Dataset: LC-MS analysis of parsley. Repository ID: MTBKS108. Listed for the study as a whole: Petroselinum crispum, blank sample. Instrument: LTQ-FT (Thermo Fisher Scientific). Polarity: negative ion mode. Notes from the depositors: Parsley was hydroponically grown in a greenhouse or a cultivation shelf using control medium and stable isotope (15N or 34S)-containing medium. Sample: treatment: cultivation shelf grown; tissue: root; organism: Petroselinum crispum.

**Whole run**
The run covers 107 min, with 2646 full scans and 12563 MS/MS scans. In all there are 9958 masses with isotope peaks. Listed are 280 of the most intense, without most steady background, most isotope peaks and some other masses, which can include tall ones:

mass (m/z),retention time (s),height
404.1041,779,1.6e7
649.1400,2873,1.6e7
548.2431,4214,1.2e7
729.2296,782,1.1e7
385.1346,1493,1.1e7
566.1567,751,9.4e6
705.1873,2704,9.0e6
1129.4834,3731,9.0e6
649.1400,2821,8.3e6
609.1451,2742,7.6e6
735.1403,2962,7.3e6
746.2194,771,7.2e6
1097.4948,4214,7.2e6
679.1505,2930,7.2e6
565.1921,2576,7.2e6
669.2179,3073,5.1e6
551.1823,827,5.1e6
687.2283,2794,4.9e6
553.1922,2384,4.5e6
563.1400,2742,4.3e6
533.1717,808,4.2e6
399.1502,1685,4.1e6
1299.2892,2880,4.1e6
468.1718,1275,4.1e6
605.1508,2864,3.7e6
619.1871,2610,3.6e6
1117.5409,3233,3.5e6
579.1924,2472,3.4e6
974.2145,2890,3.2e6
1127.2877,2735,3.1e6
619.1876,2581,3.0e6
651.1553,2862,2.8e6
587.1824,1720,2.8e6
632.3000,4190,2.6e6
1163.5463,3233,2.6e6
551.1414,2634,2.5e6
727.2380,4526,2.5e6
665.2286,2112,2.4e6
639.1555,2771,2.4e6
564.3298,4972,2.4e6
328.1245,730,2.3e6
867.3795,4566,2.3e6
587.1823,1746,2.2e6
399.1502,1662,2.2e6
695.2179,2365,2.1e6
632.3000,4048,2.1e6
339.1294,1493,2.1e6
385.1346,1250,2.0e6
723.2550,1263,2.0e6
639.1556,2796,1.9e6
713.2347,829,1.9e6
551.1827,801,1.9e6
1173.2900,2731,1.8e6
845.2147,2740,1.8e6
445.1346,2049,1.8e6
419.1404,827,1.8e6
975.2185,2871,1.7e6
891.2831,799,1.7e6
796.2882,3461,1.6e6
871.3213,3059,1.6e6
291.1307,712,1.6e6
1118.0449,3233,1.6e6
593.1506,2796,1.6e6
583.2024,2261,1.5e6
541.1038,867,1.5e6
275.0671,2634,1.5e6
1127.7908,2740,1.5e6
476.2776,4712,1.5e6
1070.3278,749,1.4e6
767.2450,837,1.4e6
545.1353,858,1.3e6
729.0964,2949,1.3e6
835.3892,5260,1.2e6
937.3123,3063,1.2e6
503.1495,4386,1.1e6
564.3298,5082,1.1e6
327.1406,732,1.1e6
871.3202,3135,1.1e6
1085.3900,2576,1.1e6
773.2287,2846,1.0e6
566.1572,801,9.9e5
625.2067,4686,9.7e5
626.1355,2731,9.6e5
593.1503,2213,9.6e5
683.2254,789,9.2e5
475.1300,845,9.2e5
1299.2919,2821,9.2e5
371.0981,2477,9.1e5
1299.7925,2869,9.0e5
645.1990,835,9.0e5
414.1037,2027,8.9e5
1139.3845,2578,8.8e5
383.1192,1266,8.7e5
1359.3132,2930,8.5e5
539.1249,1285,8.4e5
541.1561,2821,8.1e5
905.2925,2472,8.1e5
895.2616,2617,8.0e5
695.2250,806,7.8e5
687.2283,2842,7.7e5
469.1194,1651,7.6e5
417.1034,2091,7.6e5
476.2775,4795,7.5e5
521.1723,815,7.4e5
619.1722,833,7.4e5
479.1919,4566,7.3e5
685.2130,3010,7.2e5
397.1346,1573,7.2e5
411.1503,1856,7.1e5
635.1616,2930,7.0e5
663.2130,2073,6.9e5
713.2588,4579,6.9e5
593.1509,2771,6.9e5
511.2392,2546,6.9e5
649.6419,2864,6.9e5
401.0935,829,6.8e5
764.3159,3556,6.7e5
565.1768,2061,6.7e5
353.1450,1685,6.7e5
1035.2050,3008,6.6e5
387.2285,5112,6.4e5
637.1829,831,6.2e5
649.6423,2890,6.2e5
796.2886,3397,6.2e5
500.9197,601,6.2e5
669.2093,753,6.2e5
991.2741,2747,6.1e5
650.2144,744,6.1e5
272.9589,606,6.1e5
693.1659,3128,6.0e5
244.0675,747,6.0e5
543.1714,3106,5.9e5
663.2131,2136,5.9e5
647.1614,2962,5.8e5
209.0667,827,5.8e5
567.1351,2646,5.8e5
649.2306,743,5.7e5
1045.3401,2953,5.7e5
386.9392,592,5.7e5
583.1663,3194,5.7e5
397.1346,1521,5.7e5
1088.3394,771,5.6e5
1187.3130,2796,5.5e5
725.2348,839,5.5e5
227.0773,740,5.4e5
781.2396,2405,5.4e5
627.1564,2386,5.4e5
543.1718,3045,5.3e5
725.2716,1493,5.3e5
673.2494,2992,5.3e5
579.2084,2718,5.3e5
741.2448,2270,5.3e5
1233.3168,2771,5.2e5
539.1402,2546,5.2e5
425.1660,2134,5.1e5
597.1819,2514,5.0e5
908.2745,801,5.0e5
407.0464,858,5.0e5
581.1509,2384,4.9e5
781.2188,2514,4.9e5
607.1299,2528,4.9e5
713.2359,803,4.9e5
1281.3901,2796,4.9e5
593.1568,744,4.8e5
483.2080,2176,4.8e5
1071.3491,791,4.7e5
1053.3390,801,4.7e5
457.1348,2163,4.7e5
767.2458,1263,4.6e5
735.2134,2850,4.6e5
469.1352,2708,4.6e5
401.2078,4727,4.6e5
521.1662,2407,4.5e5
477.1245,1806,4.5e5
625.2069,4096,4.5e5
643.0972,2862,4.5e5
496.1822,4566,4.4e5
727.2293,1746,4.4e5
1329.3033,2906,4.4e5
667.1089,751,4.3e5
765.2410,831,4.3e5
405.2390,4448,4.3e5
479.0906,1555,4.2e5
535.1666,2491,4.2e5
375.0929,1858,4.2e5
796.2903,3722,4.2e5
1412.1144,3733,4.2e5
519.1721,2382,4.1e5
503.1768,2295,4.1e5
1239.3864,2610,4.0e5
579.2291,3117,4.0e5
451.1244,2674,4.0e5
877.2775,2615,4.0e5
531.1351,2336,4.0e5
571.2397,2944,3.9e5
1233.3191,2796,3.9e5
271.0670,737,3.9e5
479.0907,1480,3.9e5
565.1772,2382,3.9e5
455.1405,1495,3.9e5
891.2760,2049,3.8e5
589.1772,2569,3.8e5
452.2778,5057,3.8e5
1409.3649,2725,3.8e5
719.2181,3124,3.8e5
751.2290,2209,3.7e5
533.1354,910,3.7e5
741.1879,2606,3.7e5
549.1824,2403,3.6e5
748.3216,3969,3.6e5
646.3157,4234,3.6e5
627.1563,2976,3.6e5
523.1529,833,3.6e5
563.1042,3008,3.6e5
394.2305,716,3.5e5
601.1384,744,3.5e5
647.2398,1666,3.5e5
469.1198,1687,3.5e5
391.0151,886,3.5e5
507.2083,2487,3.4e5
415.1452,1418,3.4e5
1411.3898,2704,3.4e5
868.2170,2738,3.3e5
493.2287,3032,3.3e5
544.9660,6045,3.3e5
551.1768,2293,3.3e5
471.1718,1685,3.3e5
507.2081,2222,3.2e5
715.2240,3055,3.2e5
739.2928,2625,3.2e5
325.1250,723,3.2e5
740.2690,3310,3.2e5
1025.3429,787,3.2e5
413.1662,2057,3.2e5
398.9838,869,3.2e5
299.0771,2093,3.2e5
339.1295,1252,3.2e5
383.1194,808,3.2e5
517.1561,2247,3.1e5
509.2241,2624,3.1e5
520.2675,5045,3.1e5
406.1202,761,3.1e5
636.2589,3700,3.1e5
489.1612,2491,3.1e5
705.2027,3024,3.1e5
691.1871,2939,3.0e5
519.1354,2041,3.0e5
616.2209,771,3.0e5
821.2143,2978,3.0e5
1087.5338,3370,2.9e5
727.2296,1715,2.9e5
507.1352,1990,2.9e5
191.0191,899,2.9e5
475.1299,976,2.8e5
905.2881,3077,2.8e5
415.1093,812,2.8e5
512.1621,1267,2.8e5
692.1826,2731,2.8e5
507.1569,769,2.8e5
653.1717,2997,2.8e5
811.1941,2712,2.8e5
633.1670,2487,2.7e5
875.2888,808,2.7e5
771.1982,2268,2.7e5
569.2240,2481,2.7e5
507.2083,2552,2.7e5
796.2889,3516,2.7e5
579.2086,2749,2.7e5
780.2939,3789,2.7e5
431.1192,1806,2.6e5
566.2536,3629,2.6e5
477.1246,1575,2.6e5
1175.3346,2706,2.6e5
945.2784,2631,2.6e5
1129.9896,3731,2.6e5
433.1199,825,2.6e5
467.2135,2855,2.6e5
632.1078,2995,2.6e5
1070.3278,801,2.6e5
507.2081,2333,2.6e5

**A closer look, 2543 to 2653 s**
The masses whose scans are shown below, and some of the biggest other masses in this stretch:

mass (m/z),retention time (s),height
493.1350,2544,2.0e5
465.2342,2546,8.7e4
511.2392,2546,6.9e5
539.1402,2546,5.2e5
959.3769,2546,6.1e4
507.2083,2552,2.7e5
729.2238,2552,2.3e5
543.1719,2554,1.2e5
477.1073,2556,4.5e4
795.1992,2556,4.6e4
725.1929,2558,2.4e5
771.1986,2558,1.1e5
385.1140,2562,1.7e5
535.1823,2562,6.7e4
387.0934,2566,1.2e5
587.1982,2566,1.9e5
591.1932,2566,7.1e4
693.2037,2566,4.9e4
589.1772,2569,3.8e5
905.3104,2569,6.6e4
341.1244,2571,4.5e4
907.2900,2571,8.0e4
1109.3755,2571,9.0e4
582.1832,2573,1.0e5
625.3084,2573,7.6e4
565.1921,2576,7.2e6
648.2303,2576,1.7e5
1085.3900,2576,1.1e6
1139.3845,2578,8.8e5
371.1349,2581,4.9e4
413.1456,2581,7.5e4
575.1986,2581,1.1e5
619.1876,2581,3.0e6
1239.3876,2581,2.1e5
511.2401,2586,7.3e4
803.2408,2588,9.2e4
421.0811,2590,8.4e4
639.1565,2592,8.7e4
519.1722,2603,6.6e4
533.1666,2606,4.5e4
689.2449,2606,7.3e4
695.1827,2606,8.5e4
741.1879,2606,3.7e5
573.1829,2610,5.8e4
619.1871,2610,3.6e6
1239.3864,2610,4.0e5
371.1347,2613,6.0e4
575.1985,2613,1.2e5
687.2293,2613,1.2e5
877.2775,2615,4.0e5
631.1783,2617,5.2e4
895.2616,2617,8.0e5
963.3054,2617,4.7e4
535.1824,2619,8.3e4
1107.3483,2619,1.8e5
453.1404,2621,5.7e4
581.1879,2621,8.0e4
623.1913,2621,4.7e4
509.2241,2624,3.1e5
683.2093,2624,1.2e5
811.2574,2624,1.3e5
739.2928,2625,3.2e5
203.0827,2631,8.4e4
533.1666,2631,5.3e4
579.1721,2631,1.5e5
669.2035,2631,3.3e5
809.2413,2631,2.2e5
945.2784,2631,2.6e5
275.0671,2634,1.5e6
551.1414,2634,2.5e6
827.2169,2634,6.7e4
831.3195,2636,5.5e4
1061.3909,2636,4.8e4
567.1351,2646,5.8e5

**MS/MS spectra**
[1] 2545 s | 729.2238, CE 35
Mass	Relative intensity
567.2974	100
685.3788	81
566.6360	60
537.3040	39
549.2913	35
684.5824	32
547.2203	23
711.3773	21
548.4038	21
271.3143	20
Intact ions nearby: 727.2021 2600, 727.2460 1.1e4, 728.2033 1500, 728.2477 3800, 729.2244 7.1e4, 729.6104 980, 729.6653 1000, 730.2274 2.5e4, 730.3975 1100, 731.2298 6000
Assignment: Best ion formula, uncertain: C32H41O19-. A better scan would help confirm this. Some main peaks are unassigned, so the spectrum may be mixed.

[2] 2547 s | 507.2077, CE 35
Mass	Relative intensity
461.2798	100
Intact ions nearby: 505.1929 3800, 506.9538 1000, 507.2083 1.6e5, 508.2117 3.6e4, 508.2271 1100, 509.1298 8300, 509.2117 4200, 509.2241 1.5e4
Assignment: Best ion formula, uncertain: C22H35O13-. A better scan would help confirm this. Some main peaks are unassigned, so the spectrum may be mixed.

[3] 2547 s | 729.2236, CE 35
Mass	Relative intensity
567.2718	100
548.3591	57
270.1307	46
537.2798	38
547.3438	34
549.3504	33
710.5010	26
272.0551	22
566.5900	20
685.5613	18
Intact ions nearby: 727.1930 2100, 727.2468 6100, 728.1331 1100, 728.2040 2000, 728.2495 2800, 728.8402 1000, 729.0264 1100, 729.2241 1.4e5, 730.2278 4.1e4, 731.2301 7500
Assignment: Best ion formula, uncertain: C32H41O19-. A better scan would help confirm this. Some main peaks are unassigned, so the spectrum may be mixed.

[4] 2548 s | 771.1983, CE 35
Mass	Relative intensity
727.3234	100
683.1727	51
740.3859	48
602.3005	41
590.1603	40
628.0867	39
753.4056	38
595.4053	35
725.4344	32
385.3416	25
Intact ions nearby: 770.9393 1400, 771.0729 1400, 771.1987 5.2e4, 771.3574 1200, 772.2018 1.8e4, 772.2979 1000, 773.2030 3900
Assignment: Best ion formula, uncertain: C33H39O21-. Some main peaks are unassigned, so the spectrum may be mixed.

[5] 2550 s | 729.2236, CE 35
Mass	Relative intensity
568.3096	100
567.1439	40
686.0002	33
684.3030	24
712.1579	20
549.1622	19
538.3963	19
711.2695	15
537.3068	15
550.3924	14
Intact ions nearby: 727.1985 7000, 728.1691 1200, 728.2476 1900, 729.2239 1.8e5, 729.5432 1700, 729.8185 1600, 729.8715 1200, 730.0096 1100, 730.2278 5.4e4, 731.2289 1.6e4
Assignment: Mass differences fit C6H12O6 to 549.1622. Best ion formula, uncertain: C32H41O19-. A better scan would help confirm this. Some main peaks are unassigned, so the spectrum may be mixed.

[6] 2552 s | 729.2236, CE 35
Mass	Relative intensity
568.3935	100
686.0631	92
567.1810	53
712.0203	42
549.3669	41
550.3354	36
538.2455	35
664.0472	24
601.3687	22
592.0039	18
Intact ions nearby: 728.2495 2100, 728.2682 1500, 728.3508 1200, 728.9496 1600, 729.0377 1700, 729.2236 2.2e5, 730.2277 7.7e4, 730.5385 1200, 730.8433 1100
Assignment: Best ion formula, uncertain: C32H41O19-. Some main peaks are unassigned, so the spectrum may be mixed.

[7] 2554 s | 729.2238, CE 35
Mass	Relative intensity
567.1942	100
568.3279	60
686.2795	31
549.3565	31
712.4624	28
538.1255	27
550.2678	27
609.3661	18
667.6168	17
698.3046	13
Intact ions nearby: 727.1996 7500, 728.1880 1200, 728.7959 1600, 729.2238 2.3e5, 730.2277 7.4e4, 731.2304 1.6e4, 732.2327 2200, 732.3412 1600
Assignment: Best ion formula, uncertain: C32H41O19-. Some main peaks are unassigned, so the spectrum may be mixed.

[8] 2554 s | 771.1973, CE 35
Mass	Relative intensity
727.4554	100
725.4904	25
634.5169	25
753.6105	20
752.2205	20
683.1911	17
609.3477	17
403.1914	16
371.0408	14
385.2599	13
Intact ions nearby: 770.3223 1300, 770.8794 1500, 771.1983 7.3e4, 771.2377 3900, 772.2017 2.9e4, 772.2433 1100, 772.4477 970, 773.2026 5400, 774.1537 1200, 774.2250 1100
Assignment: Best ion formula, uncertain: C33H39O21-. Some main peaks are unassigned, so the spectrum may be mixed.

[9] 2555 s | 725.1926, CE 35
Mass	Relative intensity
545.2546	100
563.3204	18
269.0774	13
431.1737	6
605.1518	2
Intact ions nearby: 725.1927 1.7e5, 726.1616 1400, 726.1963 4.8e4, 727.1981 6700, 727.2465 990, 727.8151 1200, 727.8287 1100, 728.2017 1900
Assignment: Best ion formula, uncertain: C32H37O19-. Another ion of the same compound would help confirm this. Some main peaks are unassigned, so the spectrum may be mixed.

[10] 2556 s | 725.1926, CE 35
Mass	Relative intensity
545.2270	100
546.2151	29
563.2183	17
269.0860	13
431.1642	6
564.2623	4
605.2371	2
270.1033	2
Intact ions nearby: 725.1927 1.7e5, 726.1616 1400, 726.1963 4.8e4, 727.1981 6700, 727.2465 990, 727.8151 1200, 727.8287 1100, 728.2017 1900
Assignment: Best ion formula, uncertain: C32H37O19-. Another ion of the same compound would help confirm this. Some main peaks are unassigned, so the spectrum may be mixed.

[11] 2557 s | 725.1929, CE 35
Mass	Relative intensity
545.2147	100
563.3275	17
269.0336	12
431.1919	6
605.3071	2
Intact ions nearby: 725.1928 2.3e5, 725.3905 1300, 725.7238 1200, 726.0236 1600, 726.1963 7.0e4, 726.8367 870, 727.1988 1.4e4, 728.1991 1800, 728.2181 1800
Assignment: Best ion formula, uncertain: C32H37O19-. Another ion of the same compound would help confirm this. Some main peaks are unassigned, so the spectrum may be mixed.

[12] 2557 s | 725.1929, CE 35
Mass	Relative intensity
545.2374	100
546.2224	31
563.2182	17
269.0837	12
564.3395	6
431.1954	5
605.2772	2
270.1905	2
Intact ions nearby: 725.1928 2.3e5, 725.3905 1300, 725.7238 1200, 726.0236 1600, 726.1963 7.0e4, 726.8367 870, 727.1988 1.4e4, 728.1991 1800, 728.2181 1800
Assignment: Best ion formula, uncertain: C32H37O19-. Another ion of the same compound would help confirm this. Estimated probability 0.59.

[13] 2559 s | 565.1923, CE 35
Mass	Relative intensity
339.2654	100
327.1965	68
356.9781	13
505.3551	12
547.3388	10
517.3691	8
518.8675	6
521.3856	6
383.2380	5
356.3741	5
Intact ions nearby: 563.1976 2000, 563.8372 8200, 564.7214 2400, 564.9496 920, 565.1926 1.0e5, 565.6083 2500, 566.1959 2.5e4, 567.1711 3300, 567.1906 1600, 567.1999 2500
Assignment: Best ion formula, uncertain: C27H33O13-. Some main peaks are unassigned, so the spectrum may be mixed.

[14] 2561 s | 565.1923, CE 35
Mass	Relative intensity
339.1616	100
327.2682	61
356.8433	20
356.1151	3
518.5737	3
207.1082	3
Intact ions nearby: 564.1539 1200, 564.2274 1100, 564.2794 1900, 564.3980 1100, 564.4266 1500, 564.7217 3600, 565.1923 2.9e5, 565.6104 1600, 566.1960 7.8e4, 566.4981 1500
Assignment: Best ion formula, uncertain: C27H33O13-. Estimated probability 0.71.

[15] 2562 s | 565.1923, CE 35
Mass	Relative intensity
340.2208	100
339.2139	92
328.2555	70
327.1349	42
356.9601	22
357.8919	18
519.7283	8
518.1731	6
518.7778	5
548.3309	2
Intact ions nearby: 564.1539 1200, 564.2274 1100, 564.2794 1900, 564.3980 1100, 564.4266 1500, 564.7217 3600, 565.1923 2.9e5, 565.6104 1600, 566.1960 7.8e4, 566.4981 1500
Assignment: Best ion formula, uncertain: C27H33O13-. A better scan would help confirm this.

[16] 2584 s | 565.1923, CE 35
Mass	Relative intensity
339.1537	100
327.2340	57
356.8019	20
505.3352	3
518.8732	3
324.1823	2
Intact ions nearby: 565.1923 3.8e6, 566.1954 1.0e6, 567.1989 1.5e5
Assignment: Best ion formula, uncertain: C27H33O13-.

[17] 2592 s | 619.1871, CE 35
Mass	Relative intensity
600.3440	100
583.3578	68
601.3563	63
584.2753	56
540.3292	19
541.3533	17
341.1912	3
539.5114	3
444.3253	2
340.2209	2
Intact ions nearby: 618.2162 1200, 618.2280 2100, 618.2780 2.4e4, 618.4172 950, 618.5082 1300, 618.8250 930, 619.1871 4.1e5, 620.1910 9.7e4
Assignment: Best ion formula, uncertain: C26H35O17-. A better scan would help confirm this. Some main peaks are unassigned, so the spectrum may be mixed.

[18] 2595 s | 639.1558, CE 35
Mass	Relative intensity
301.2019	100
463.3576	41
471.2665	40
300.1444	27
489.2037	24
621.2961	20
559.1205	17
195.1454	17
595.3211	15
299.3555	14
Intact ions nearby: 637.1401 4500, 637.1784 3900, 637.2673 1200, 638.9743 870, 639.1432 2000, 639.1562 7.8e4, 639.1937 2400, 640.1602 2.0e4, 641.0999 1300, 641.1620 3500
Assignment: Ion formula C28H31O17-; adduct and structure open. A better scan would help confirm this. Some main peaks are unassigned, so the spectrum may be mixed.

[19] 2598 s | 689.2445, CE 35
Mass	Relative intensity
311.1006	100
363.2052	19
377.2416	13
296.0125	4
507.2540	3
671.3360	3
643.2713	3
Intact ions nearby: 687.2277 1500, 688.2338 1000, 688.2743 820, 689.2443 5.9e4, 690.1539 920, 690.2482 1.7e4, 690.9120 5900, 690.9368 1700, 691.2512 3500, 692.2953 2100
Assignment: Candidate ion formulas, none certain: C42H36F3N2O2S- 0.22. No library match.

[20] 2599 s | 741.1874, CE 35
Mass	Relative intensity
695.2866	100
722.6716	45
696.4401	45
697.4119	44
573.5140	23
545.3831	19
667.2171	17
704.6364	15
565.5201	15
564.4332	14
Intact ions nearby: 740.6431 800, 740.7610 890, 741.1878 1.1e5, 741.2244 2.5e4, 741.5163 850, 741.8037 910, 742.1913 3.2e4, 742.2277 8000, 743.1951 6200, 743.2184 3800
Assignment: Best ion formula, uncertain: C32H37O20-. A better scan would help confirm this. Some main peaks are unassigned, so the spectrum may be mixed.

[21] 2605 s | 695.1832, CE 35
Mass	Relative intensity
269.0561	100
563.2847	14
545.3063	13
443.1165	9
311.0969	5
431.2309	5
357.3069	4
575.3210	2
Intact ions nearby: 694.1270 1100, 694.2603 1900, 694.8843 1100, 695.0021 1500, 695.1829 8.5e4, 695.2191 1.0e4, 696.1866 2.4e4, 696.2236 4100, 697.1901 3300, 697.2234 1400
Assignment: Best ion formula, uncertain: C31H35O18-. Another ion of the same compound would help confirm this. Some main peaks are unassigned, so the spectrum may be mixed.

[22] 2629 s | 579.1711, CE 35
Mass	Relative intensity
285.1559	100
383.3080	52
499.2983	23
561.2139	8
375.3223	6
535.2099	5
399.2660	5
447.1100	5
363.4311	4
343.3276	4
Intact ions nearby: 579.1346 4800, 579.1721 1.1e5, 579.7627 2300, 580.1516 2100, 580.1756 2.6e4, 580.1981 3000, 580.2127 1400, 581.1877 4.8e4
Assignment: Best ion formula, uncertain: C27H31O14-.

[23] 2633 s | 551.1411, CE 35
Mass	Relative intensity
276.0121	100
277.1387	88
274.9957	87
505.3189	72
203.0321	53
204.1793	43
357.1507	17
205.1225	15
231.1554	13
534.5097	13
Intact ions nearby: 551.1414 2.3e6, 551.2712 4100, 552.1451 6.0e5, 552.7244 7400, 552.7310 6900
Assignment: Best ion formula, uncertain: C25H27O14-. A better scan would help confirm this. Some main peaks are unassigned, so the spectrum may be mixed.

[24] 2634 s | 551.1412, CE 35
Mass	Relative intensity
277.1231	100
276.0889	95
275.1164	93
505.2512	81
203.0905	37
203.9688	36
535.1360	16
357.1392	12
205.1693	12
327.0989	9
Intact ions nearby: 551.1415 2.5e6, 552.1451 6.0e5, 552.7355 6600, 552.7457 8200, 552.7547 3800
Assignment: Best ion formula, uncertain: C25H27O14-. A better scan would help confirm this. Some main peaks are unassigned, so the spectrum may be mixed.

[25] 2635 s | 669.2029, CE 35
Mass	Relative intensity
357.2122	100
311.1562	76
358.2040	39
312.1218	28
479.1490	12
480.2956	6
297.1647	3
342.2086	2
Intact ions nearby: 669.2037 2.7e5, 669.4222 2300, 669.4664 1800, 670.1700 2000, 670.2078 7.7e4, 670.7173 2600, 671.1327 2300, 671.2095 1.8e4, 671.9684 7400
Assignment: Ion formula C30H37O17-; adduct and structure open. A better scan would help confirm this.

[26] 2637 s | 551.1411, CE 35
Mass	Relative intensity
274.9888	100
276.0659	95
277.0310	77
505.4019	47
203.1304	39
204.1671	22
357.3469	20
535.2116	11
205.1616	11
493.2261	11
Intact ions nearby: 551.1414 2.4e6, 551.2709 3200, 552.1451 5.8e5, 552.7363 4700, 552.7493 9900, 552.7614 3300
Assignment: Best ion formula, uncertain: C25H27O14-. A better scan would help confirm this.

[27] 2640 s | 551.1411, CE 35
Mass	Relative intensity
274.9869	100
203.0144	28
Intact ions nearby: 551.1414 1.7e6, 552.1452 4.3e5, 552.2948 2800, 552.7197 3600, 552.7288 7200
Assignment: Best ion formula, uncertain: C25H27O14-. A better scan would help confirm this.

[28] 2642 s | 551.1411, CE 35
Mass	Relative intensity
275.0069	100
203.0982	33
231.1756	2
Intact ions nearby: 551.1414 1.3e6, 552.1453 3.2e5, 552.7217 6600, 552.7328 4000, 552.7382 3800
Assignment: Best ion formula, uncertain: C25H27O14-. A better scan would help confirm this.

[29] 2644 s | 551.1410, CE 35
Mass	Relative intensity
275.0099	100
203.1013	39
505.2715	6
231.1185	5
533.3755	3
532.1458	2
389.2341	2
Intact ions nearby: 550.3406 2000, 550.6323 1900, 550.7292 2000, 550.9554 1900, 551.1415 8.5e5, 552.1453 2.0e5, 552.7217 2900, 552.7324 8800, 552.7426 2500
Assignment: Best ion formula, uncertain: C25H27O14-. A better scan would help confirm this. Some main peaks are unassigned, so the spectrum may be mixed.

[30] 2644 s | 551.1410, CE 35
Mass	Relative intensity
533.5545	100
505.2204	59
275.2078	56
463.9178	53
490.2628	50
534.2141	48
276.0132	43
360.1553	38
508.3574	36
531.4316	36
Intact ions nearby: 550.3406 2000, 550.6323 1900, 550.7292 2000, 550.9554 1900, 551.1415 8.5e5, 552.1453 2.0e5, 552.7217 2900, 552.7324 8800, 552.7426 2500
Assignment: Best ion formula, uncertain: C25H27O14-. Some main peaks are unassigned, so the spectrum may be mixed.

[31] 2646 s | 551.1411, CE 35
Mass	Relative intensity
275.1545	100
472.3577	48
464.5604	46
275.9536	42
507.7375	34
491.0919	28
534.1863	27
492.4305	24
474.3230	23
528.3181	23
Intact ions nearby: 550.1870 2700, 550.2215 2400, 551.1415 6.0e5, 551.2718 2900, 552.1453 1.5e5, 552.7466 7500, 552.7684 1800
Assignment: Best ion formula, uncertain: C25H27O14-. A better scan would help confirm this. Some main peaks are unassigned, so the spectrum may be mixed.

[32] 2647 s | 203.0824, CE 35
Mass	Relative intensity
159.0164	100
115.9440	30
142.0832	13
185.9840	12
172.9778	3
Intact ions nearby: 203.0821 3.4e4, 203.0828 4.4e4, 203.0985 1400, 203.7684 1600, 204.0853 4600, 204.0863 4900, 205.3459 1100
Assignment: Best ion formula, uncertain: C11H11N2O2-. A better scan would help confirm this. Some main peaks are unassigned, so the spectrum may be mixed.

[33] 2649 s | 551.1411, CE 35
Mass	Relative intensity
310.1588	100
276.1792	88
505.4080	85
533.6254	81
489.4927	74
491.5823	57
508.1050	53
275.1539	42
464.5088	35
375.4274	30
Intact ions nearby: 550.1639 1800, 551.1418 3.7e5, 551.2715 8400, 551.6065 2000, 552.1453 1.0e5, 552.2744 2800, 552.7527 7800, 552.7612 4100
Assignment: Best ion formula, uncertain: C25H27O14-. Some main peaks are unassigned, so the spectrum may be mixed.

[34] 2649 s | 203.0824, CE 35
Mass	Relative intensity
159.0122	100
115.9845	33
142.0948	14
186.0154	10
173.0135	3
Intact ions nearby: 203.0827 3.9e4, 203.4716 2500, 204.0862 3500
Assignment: Best ion formula, uncertain: C11H11N2O2-. A better scan would help confirm this. Some main peaks are unassigned, so the spectrum may be mixed.

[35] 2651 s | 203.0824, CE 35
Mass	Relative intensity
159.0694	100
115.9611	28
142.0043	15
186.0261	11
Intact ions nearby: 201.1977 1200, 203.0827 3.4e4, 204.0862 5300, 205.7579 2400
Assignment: Ion C11H11N2O2-, likely [M-H]- of C11H12N2O2; structure open. Estimated probability 0.73.

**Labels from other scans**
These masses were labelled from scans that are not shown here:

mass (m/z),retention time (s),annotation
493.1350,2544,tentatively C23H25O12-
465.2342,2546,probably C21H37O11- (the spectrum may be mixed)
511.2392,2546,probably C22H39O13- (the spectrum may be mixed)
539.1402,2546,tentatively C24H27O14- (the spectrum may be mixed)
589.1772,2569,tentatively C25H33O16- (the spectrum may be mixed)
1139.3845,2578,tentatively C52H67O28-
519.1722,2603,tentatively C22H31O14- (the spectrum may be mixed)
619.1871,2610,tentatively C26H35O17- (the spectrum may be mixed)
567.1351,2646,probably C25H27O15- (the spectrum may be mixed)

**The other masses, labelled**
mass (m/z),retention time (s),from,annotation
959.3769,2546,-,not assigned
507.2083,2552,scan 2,tentatively C22H35O13- (the spectrum may be mixed)
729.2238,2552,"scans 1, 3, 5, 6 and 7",tentatively C32H41O19- (the spectrum may be mixed)
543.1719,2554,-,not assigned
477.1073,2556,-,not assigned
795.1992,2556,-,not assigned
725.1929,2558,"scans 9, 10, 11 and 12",tentatively C32H37O19- (the spectrum may be mixed)
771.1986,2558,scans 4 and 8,tentatively C33H39O21- (the spectrum may be mixed)
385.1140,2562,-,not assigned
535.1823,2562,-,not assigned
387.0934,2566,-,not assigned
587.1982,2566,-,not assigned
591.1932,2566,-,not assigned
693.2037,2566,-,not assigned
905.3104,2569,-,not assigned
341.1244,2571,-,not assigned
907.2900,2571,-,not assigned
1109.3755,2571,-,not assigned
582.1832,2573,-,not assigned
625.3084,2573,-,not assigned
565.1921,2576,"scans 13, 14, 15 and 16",tentatively C27H33O13- (the spectrum may be mixed)
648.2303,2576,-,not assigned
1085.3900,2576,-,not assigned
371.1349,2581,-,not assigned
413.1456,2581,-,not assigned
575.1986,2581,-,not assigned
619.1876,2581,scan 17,tentatively C26H35O17- (the spectrum may be mixed)
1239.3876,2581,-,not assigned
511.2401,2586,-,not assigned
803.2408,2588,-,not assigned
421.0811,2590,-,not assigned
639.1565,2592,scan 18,probably C28H31O17- (the spectrum may be mixed)
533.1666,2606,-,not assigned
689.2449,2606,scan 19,not assigned
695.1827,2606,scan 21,tentatively C31H35O18- (the spectrum may be mixed)
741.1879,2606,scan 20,tentatively C32H37O20- (the spectrum may be mixed)
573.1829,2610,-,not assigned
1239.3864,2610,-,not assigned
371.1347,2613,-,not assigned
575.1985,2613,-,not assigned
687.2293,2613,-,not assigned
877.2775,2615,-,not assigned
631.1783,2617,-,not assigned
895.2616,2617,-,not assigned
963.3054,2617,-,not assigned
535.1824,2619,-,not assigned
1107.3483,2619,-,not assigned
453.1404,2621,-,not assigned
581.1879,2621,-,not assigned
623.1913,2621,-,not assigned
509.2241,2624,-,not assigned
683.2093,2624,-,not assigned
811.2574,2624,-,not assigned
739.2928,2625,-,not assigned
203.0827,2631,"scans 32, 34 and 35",probably C11H12N2O2 [M-H]-
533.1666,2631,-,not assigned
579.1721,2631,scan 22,tentatively C27H31O14-
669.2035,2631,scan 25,probably C30H37O17-
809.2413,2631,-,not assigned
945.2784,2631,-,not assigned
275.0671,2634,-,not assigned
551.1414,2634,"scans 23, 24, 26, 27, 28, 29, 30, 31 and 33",tentatively C25H27O14- (the spectrum may be mixed)
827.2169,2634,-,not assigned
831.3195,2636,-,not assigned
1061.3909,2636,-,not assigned